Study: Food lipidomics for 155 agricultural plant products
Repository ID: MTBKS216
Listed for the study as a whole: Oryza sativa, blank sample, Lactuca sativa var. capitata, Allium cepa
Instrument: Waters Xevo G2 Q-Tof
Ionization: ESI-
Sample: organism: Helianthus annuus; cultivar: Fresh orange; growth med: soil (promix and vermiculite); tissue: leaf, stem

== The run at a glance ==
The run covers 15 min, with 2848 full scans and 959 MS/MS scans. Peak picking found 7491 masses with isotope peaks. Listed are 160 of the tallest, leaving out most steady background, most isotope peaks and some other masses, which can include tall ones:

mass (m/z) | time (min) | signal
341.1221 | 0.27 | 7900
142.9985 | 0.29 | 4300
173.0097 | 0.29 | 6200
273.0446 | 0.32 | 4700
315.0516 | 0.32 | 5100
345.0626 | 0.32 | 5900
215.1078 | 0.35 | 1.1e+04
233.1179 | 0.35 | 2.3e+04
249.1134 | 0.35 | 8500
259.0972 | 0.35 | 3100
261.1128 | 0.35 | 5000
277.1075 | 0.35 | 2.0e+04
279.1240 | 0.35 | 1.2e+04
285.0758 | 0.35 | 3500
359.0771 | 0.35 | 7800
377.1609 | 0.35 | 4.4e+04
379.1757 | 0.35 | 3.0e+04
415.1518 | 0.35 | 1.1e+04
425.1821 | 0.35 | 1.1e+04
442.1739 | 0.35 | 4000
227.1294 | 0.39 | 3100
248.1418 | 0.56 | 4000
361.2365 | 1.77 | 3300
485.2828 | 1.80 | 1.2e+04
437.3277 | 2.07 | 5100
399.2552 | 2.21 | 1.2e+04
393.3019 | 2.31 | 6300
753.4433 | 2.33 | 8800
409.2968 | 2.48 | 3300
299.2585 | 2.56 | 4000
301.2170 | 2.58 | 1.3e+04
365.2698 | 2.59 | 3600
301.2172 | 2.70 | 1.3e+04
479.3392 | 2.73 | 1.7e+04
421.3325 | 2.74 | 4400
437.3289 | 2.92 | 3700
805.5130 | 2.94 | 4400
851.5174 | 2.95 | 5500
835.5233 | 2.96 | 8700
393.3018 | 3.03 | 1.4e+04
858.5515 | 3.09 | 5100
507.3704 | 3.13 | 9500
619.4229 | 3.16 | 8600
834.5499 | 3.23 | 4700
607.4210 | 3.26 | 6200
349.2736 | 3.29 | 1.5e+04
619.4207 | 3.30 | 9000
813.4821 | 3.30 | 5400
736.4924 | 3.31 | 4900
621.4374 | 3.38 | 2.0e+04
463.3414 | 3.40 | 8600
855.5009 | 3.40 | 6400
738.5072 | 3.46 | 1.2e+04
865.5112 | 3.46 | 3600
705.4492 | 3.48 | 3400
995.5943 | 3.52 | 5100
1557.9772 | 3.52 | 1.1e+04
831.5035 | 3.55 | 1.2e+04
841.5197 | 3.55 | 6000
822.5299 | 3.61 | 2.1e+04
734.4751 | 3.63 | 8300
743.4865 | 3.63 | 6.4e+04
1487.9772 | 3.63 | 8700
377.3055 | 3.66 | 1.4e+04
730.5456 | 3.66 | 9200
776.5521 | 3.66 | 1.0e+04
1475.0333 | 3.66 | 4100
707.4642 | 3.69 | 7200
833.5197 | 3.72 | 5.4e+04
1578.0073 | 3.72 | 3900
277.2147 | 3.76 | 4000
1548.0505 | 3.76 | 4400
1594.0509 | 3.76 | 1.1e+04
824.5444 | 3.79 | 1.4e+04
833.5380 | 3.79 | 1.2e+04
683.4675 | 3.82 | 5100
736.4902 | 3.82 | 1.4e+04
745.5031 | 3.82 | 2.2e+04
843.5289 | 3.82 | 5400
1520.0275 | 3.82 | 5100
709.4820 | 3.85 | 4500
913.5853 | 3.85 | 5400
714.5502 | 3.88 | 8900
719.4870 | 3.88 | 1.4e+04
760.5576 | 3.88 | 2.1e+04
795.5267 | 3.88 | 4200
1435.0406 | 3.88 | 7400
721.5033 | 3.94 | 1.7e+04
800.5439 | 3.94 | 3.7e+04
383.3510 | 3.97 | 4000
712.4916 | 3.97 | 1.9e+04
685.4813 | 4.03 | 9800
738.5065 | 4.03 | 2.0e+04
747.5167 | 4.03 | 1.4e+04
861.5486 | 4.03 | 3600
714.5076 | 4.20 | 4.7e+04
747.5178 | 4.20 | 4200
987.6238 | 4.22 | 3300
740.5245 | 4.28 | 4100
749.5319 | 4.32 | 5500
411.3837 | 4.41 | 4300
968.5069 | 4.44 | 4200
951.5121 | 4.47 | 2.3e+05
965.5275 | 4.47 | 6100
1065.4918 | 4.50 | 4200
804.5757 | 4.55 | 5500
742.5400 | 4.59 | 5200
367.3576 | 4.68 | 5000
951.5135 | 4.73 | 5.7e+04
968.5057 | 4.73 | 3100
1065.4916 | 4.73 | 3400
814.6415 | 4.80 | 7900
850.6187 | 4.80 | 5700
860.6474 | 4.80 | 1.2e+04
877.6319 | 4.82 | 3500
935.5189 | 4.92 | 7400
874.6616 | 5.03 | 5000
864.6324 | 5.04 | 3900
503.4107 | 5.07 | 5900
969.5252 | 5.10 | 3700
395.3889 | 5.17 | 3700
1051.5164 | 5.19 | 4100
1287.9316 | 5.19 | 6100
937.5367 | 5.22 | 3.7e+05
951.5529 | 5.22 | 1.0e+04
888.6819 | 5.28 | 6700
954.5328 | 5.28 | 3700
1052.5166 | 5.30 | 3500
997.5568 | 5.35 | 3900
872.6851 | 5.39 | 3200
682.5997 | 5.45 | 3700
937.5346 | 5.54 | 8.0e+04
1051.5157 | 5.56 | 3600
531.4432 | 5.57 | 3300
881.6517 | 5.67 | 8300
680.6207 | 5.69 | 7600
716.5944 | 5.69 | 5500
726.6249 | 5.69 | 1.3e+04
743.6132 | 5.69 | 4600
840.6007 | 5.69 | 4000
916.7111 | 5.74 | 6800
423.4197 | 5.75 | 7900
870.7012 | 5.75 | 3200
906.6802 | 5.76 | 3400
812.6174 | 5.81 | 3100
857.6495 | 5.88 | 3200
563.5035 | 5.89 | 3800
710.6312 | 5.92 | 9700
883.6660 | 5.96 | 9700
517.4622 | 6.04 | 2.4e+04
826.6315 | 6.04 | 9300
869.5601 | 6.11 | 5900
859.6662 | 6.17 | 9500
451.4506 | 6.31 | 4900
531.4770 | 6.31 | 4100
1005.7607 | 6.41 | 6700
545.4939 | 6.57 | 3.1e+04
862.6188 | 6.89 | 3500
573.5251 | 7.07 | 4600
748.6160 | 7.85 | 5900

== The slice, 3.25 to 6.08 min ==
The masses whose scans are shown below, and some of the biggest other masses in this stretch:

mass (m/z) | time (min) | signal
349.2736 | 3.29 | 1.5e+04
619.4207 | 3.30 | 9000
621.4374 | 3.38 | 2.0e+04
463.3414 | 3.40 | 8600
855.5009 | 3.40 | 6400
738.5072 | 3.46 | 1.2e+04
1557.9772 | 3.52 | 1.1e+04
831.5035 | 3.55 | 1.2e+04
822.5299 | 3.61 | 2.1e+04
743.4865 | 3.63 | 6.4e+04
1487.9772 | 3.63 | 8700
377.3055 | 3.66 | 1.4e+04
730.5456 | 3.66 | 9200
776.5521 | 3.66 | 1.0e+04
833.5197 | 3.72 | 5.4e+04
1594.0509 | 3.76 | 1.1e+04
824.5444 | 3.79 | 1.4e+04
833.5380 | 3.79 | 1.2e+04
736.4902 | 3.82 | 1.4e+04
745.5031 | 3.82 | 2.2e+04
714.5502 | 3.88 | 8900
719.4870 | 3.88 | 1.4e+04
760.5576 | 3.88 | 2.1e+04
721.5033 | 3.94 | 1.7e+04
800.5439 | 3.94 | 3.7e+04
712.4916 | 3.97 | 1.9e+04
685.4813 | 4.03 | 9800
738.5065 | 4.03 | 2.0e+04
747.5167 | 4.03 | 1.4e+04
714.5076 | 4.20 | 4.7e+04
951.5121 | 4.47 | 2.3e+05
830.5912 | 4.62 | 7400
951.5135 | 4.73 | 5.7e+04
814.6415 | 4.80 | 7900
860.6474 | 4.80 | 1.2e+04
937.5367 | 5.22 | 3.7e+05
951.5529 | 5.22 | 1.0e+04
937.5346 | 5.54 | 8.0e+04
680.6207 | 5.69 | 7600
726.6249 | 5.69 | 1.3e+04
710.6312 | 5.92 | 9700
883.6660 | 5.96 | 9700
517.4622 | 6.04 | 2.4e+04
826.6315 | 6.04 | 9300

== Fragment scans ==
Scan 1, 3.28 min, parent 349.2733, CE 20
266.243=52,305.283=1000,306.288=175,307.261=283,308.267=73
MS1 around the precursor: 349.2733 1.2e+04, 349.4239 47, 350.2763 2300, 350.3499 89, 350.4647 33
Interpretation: Ion C22H37O3-, likely [M-H]- of C22H38O3; structure open.
Structure candidates for C22H38O3 [M-H]-, most likely first:
  4-hydroxy-6-heptadecylpyran-2-one, CCCCCCCCCCCCCCCCCc1cc(O)cc(=O)o1: 0.26
  CC(C)CCCCCCCCCCCCCCc1cc(O)cc(=O)o1 (in silico): 0.05
  not listed: 0.69
Peaks:
  307.261: C20H35O2- loss of C2H2O
  305.283: C21H37O- loss of CO2

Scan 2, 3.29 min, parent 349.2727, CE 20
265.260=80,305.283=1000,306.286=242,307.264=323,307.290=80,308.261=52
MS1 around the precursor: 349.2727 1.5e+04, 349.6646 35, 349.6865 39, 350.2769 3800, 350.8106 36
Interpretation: Precursor loses CO2 to 305.283. Candidate ion formulas, none certain: C22H37O3- 0.48. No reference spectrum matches.

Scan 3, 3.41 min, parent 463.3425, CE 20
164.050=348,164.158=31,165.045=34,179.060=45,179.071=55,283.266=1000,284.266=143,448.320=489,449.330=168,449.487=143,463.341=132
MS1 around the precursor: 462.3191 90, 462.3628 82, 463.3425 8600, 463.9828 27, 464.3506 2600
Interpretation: Ion C28H47O5-, likely [M-H]- of C28H48O5; structure open.
Structure candidates for C28H48O5 [M-H]-, most likely first:
  3-(3,4-dihydroxy-5-methoxyphenyl)propyl octadecanoate, CCCCCCCCCCCCCCCCCC(=O)OCCCc1cc(O)c(O)c(OC)c1: 0.46
  not listed: 0.54
Peaks:
  463.341: precursor
  449.330: C27H45O5- loss of CH2
  283.266: C18H35O2- loss of C10H12O3
  179.071: C10H11O3-

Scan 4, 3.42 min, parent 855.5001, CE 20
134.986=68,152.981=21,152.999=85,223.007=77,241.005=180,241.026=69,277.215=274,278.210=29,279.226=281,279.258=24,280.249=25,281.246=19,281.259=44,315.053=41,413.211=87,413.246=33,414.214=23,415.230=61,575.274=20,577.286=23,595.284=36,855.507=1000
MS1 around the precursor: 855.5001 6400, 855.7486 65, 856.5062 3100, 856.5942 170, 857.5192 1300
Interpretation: Lipid PI 36:5 (C45H77O13P, [M-H]-); chains and positions are not fixed.
Peaks:
  855.507: precursor
  595.284: C27H48O12P-
  281.246: C18H33O2-
  277.215: C18H29O2-
  241.026: C10H10O5P-
  134.986: C3H4O4P-

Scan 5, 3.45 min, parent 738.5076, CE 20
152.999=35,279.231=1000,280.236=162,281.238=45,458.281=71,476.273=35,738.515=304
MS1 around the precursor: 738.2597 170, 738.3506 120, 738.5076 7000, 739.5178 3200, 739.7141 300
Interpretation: Ion C41H73NO8P-, likely [M-H]- of C41H74NO8P; structure open. Likely class: Glycerophospholipids.
Peaks:
  279.231: C18H31O2-

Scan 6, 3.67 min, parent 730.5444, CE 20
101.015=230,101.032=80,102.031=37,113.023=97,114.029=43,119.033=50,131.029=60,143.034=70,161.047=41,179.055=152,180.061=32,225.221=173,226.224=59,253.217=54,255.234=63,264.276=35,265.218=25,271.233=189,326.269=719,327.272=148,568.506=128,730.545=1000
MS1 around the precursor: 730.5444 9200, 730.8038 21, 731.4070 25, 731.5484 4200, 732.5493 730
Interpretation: A weak lead: HexCer 34:1;O4, C40H77NO10, [M-H]-.
Peaks:
  730.545: precursor
  326.269: C19H36NO3-
  255.234: C16H31O2-
  253.217: C16H29O2-
  225.221: C15H29O-
  179.055: C6H11O6-
  143.034: C6H7O4-
  113.023: C5H5O3-

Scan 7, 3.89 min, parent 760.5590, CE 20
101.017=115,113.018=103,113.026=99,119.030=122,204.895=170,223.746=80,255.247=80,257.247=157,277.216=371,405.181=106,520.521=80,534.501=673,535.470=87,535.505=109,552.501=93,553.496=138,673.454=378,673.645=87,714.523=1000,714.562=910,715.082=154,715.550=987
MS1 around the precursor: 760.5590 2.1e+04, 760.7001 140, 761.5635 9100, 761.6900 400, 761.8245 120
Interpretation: Tentative composition C41H78NO11-. This scan alone may not settle the call.

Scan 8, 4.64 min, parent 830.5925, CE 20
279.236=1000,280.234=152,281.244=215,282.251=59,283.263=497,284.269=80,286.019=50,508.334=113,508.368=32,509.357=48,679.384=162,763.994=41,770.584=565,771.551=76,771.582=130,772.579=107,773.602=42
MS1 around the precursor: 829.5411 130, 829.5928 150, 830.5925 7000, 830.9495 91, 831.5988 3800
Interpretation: Composition C45H85NO10P-; not identified further.

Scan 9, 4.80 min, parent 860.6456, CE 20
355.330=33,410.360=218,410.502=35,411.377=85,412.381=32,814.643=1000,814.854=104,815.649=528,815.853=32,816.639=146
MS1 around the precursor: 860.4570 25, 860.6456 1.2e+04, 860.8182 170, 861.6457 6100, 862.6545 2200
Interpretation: Composition C47H90NO12-; not identified further. Likely class: Sphingolipids.
Peaks:
  814.643: C46H88NO10- loss of CH2O2
  410.360: C25H48NO3-

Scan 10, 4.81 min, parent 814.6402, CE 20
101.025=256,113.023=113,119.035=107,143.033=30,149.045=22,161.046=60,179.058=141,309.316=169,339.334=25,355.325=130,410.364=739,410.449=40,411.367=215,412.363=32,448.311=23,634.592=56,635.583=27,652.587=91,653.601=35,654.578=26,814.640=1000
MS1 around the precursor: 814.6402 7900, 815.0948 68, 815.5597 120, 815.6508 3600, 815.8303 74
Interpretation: Comes out with scan 9, and together they fit one molecule, C46H89NO10, as [M+HCOO]- there and [M-H]- here. A weak lead: HexCer 40:1;O4, C46H89NO10, [M-H]-.
Peaks:
  814.640: precursor
  652.587: C40H78NO5- loss of C6H10O5
  634.592: C44H76NO-
  410.364: C25H48NO3-
  309.316: C21H41O-
  161.046: C6H9O5-
  119.035: C4H7O4-
  113.023: C5H5O3-
  101.025: C4H5O3-

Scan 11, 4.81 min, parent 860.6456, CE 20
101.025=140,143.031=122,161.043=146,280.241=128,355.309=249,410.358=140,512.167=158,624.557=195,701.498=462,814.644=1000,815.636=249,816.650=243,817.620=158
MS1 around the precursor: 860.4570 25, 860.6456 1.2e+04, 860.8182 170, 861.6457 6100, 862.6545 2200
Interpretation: Elutes with scan 10, and together they fit one molecule, C46H89NO10, as [M-H]- there and [M+HCOO]- here. So this ion is probably C47H90NO12-.
Peaks:
  814.644: C46H88NO10- loss of CH2O2
  624.557: C38H74NO5-
  101.025: C4H5O3-

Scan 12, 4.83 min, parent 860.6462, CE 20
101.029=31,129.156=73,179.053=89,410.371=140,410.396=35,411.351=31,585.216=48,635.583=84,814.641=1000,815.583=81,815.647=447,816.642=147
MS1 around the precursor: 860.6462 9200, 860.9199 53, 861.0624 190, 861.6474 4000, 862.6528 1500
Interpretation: Comes out with scan 10, and the two masses fit one molecule, C46H89NO10, as [M-H]- there and [M+HCOO]- here. C46H89NO10, [M+HCOO]-: HexCer 40:1;O4 or an isomer (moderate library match).
Peaks:
  814.641: C46H88NO10- loss of CH2O2
  410.396: C26H52NO2-

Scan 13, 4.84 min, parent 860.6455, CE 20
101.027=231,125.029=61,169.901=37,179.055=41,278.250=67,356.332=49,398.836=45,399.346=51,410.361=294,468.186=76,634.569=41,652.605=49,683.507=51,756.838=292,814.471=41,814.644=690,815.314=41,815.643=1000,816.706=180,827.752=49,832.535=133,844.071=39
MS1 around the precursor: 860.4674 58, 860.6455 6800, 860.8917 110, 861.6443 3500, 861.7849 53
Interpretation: Comes out with scan 10, and the two masses fit one molecule, C46H89NO10, as [M-H]- there and [M+HCOO]- here. That would make the ion C47H90NO12-.
Peaks:
  814.644: C46H88NO10- loss of CH2O2
  683.507: C39H71O9- loss of C8H19NO3
  652.605: C44H78NO2-
  410.361: C25H48NO3-
  399.346: C24H47O4-
  356.332: C25H42N-
  278.250: C18H32NO-
  179.055: C6H11O6-

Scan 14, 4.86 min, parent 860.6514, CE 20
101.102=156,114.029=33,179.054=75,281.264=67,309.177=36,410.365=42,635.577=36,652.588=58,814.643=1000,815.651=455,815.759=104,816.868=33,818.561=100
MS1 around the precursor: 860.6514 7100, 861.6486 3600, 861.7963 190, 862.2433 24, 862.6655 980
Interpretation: Comes out with scan 10, and the two masses fit one molecule, C46H89NO10, as [M-H]- there and [M+HCOO]- here. [M+HCOO]- of C46H89NO10. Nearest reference: HexCer 40:1;O4; the fit is partial.
Peaks:
  814.643: C46H88NO10- loss of CH2O2
  410.365: C25H48NO3-

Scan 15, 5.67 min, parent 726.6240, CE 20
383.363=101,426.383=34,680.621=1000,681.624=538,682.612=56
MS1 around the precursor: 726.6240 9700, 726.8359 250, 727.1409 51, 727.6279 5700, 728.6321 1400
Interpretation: Composition C43H84NO7-; not identified further. Likely class: Sphingolipids.
Peaks:
  680.621: C42H82NO5- loss of CH2O2

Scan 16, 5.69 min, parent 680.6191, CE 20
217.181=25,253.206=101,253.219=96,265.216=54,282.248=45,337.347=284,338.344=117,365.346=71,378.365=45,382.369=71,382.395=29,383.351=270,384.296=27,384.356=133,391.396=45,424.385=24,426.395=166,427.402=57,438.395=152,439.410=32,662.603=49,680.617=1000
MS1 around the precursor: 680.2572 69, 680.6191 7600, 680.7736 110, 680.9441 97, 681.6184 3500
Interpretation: Elutes with scan 15, and together they fit one molecule, C42H83NO5, as [M+HCOO]- there and [M-H]- here. That would make the ion C42H82NO5-.
Peaks:
  680.617: precursor
  662.603: C42H80NO4- loss of H2O
  438.395: C27H52NO3-
  426.395: C26H52NO3-
  391.396: C27H51O-
  383.351: C24H47O3-
  382.369: C24H48NO2-
  338.344: C22H44NO-
  337.347: C23H45O-
  265.216: C17H29O2-
  217.181: C12H25O3-

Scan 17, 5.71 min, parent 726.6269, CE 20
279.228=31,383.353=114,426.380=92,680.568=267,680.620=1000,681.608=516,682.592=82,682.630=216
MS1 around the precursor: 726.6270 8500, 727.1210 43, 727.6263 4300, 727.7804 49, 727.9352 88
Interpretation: Appears at about the same time as scan 16, and the two masses fit one molecule, C42H83NO5, as [M-H]- there and [M+HCOO]- here. That would make the ion C43H84NO7-.
Peaks:
  682.630: C42H84NO5- loss of CO2
  682.592: C41H80NO6- loss of C2H4O
  681.608: C42H81O6- loss of CH3NO
  680.620: C42H82NO5- loss of CH2O2
  383.353: C24H47O3-

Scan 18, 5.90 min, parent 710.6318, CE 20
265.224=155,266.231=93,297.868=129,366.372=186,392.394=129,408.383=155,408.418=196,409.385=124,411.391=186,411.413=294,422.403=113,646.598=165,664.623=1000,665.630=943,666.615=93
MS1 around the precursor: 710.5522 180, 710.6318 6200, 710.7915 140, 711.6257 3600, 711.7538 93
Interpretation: Composition C43H84NO6-; not identified further.
Peaks:
  664.623: C42H82NO4- loss of CH2O2
  646.598: C38H80NO6- loss of C5H4
  422.403: C27H52NO2-
  408.418: C27H54NO-
  408.383: C26H50NO2-
  366.372: C24H48NO-

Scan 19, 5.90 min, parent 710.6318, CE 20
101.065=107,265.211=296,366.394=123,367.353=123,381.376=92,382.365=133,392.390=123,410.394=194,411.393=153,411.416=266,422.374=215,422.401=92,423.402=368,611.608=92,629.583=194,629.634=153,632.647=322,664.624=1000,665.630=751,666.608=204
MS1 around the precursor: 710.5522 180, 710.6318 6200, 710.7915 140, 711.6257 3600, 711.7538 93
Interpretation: Composition C43H84NO6-; not identified further. Likely class: Sphingolipids.
Peaks:
  666.608: C41H80NO5- loss of C2H4O
  664.624: C42H82NO4- loss of CH2O2
  629.583: C42H77O3-
  422.401: C27H52NO2-
  392.390: C26H50NO-
  382.365: C24H48NO2-
  381.376: C25H49O2-

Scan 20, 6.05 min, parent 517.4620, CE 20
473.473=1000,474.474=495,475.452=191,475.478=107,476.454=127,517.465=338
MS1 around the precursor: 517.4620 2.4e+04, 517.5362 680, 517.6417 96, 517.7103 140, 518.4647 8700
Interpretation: Precursor loses C2H2O to 475.452, CO2 to 473.473. Formula: undetermined. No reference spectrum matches.

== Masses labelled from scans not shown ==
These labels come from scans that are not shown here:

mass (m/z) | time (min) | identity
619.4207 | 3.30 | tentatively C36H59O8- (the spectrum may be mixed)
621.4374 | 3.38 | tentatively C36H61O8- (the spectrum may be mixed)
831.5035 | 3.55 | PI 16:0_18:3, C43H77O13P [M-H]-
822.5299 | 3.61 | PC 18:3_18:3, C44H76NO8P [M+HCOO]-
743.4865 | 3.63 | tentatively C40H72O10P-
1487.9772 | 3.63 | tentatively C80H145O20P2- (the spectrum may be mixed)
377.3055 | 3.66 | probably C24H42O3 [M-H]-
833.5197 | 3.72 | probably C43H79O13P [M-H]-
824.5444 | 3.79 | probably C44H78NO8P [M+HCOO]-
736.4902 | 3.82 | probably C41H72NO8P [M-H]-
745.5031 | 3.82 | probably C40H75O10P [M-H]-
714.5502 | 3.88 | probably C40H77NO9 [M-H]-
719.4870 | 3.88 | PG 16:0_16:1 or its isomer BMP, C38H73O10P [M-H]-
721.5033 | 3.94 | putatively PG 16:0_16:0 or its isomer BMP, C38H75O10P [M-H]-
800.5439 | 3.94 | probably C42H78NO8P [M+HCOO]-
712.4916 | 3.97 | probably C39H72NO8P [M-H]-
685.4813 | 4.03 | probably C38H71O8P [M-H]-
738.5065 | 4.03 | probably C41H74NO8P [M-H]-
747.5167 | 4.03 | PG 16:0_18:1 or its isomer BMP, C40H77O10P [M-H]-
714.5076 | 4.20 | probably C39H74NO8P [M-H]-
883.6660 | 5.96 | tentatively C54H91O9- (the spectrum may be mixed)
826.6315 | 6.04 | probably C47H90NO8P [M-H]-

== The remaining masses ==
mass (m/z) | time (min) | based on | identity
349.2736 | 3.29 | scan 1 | probably C22H38O3 [M-H]-
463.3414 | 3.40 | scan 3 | probably C28H48O5 [M-H]-
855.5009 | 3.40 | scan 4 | PI 36:5, C45H77O13P [M-H]-
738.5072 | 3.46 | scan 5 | probably C41H74NO8P [M-H]-
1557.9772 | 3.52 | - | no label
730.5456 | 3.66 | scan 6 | tentatively HexCer 34:1;O4, C40H77NO10 [M-H]-
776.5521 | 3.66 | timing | probably [M+HCOO]- of the molecule that gives 730.5456 (tentatively HexCer 34:1;O4)
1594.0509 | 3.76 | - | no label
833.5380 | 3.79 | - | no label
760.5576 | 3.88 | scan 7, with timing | probably [M+HCOO]- of the molecule that gives 714.5502 (C40H77NO9)
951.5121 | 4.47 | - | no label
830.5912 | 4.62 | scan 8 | probably C45H85NO10P-
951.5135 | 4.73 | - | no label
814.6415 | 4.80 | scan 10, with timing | probably [M-H]- of the molecule that gives 860.6474 (tentatively HexCer 40:1;O4 or an isomer)
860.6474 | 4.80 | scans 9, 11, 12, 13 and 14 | tentatively HexCer 40:1;O4 or an isomer, C46H89NO10 [M+HCOO]-
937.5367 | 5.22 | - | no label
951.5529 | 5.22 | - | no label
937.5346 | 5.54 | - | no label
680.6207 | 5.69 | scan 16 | probably C42H83NO5 [M-H]-
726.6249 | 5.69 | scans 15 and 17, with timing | probably [M+HCOO]- of the molecule that gives 680.6207 (C42H83NO5)
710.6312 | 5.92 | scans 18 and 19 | C43H84NO6-
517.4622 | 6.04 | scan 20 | no label

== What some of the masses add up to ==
- At 3.66 min, 2 masses probably come from one molecule, tentatively HexCer 34:1;O4 (C40H77NO10): 730.5456 [M-H]- and 776.5521 [M+HCOO]-.
- At 3.88 min, 2 masses probably come from one molecule, C40H77NO9: 714.5502 [M-H]- and 760.5576 [M+HCOO]-.
- At 4.80 min, 2 masses probably come from one molecule, tentatively HexCer 40:1;O4 or an isomer (C46H89NO10): 860.6474 [M+HCOO]- and 814.6415 [M-H]-.
- At 5.69 min, 2 masses probably come from one molecule, C42H83NO5: 680.6207 [M-H]- and 726.6249 [M+HCOO]-.